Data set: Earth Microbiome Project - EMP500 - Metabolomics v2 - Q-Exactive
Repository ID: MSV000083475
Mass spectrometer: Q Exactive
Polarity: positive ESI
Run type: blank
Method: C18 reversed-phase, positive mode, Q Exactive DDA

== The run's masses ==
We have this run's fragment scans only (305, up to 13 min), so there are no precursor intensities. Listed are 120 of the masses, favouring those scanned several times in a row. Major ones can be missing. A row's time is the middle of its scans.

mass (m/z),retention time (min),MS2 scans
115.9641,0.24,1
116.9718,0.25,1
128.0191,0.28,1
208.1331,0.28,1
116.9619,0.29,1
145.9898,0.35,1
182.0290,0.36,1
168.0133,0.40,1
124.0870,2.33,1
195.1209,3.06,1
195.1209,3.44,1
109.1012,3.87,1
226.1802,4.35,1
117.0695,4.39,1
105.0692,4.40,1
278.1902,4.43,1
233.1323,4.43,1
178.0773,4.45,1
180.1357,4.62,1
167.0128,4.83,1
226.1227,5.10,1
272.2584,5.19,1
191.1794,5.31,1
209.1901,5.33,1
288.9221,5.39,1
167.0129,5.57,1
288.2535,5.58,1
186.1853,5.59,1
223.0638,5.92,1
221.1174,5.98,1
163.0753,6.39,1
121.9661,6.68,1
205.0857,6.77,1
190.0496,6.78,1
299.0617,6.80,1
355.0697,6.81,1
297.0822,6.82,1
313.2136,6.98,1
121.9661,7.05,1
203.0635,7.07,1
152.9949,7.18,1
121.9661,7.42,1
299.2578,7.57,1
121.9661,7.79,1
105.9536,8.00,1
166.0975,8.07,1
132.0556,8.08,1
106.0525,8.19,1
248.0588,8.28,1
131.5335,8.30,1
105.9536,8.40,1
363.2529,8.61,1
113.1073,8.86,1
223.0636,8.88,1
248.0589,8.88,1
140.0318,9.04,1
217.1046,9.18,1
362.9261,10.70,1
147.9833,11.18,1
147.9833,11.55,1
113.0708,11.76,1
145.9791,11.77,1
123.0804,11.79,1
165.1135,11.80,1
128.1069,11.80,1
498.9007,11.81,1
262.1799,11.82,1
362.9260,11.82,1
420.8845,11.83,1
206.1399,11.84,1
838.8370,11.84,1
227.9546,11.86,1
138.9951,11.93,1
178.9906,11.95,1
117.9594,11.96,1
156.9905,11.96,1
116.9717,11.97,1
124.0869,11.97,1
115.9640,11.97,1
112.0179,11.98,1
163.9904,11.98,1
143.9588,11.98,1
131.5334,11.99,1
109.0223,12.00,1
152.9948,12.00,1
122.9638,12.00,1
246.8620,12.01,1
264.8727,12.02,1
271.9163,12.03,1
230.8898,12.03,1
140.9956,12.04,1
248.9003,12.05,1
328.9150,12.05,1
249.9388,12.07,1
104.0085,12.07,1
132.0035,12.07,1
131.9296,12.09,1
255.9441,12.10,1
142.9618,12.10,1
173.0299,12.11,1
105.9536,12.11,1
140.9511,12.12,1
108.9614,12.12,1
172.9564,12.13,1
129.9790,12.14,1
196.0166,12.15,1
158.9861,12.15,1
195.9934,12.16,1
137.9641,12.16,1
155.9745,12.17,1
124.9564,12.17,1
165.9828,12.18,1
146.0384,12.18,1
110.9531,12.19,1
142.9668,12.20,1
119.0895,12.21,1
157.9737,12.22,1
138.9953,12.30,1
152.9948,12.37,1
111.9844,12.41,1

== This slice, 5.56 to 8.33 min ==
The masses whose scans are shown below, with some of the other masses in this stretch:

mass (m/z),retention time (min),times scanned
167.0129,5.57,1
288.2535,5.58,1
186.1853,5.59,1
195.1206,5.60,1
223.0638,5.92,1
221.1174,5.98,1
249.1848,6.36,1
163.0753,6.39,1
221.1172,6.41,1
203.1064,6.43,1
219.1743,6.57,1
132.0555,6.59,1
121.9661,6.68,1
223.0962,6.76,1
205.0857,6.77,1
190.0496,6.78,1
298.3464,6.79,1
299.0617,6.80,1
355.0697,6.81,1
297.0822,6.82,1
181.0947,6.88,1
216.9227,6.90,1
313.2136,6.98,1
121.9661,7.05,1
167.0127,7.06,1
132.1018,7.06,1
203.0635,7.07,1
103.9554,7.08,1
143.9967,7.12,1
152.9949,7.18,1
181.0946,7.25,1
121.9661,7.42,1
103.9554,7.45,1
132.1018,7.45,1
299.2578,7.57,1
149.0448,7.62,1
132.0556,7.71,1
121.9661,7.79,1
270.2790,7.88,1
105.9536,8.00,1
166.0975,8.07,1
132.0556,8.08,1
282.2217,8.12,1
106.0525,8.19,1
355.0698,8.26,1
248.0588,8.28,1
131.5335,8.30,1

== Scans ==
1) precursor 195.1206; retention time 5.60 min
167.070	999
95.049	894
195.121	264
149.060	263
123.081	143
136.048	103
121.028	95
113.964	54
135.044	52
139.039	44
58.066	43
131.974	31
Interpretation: Precursor loses C3H9N to 136.048.

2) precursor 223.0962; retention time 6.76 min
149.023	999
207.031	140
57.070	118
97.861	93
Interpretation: [M+H]+ of C12H14O4; a weak lead is Monobutyl phthalate, CCCCOC(=O)c1ccccc1C(=O)O or something close to it. (p = 0.64). Class: Benzene and substituted derivatives.
Structure candidates for C12H14O4 [M+H]+, most likely first: Monobutyl phthalate, CCCCOC(=O)c1ccccc1C(=O)O (0.49) | Diethyl phthalate, CCOC(=O)c1ccccc1C(=O)OCC (0.14) | other (0.37)
Peak assignments: 149.023 = C8H5O3+ (loss of C4H10O) | 57.070 = C4H9+

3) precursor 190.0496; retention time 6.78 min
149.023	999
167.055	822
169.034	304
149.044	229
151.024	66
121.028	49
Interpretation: Ion formula probably C10H8NO3+. Much of the strong signal is not assigned to this ion.

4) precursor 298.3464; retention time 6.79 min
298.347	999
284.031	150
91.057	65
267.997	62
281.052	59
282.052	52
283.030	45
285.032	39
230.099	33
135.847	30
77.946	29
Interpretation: Ion formula probably C20H44N+. This scan alone may not settle the call.

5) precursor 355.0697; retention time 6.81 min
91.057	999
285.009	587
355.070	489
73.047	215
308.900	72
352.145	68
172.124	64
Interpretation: Likely siloxane background ion. (p = 0.95)

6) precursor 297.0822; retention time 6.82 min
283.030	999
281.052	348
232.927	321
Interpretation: Likely siloxane background ion. This scan alone may not settle the call. (p = 0.93)

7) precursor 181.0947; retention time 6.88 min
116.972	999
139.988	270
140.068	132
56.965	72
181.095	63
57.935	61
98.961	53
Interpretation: Ion formula probably C7H14N2NaO2+. Much of the strong signal is not assigned to this ion.

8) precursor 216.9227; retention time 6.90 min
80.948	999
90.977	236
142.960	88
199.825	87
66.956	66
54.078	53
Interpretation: Likely inorganic or metal-containing ion. (p = 0.65)

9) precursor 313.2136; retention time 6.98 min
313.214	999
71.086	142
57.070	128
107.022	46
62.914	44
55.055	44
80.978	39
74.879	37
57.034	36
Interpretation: Ion formula probably C16H29N2O4+. This scan alone may not settle the call. (p = 0.69).
Peak assignments: 313.214 = C16H29N2O4+ (precursor) | 71.086 = C5H11+ | 57.070 = C4H9+ | 57.034 = C3H5O+ | 55.055 = C4H7+

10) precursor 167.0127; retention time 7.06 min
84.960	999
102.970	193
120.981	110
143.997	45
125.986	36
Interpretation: Likely inorganic or metal-containing ion. (p = 0.80)

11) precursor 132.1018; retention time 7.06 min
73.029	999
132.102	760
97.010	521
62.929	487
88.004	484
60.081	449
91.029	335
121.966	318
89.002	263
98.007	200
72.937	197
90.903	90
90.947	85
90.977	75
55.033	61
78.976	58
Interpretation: C6H14NO2+; most likely C6H14NO2 as [M]+. No structure assigned. Much of the strong signal is not assigned to this ion.

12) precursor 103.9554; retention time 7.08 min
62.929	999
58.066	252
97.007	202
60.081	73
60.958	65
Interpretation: No confident match or formula.

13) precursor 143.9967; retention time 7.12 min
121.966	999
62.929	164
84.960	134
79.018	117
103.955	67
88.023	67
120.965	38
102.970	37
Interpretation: Likely inorganic or metal-containing ion. This scan alone may not settle the call. (p = 0.78)

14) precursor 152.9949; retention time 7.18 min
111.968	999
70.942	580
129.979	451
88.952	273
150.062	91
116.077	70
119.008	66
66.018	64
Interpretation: Likely inorganic or metal-containing ion. (p = 0.80)

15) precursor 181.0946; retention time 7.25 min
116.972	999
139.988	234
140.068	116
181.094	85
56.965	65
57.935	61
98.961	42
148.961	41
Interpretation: Ion formula probably C7H14N2NaO2+. Much of the strong signal is not assigned to this ion.

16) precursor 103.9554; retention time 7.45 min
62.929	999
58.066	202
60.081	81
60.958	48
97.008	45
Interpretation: Likely inorganic or metal-containing ion. This scan alone may not settle the call. (p = 0.78)

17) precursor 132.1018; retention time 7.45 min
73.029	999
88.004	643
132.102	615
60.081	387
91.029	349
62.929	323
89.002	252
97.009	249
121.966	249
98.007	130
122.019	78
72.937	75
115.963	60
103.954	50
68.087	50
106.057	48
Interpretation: C6H14NO2+; most likely C6H14NO2 as [M]+. No structure assigned. Much of the strong signal is not assigned to this ion.

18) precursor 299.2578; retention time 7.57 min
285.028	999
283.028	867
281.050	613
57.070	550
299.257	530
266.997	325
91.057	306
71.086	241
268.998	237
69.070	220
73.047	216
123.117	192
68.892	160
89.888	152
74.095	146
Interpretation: Composition C18H35O3+; not identified further. This scan alone may not settle the call.

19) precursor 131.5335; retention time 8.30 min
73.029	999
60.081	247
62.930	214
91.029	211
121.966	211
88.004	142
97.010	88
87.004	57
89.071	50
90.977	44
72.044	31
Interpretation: No annotation.

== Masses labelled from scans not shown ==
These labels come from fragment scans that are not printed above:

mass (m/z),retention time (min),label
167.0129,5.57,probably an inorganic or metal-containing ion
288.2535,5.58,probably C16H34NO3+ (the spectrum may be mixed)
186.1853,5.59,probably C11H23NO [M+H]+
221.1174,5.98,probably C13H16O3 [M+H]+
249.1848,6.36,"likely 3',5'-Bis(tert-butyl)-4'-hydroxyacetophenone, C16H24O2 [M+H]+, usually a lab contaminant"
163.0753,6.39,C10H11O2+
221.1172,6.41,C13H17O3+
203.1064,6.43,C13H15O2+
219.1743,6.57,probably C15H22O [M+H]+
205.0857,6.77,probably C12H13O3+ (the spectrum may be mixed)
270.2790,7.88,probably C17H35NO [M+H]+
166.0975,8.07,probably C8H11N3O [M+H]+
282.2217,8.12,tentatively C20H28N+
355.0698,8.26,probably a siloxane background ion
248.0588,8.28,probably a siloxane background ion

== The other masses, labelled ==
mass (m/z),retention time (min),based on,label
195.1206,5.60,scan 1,no label
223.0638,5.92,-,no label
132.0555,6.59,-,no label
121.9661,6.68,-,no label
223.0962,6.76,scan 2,"tentatively Monobutyl phthalate or an isomer, C12H14O4 [M+H]+, usually a lab contaminant"
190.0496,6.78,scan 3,tentatively C10H8NO3+ (the spectrum may be mixed)
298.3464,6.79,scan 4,tentatively C20H44N+
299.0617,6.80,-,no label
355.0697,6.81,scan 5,probably a siloxane background ion
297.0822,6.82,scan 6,probably a siloxane background ion
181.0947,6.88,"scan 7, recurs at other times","tentatively C7H14N2NaO2+ (the spectrum may be mixed) (perhaps background, or a peak's tail)"
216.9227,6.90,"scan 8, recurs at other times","probably an inorganic or metal-containing ion (perhaps background, or a peak's tail)"
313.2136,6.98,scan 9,tentatively C16H29N2O4+
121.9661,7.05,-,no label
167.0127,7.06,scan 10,probably an inorganic or metal-containing ion
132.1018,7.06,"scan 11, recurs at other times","probably C6H14NO2 [M]+ (the spectrum may be mixed) (perhaps background, or a peak's tail)"
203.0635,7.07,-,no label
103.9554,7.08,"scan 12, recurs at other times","no label (perhaps background, or a peak's tail)"
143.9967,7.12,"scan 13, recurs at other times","probably an inorganic or metal-containing ion (perhaps background, or a peak's tail)"
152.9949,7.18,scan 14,probably an inorganic or metal-containing ion
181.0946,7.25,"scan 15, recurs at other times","tentatively C7H14N2NaO2+ (the spectrum may be mixed) (perhaps background, or a peak's tail)"
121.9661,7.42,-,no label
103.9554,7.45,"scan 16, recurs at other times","probably an inorganic or metal-containing ion (perhaps background, or a peak's tail)"
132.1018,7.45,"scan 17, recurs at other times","probably C6H14NO2 [M]+ (the spectrum may be mixed) (perhaps background, or a peak's tail)"
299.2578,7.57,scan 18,probably C18H35O3+
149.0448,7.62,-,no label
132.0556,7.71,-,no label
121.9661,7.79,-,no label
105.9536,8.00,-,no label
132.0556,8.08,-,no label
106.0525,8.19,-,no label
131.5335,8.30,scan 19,no label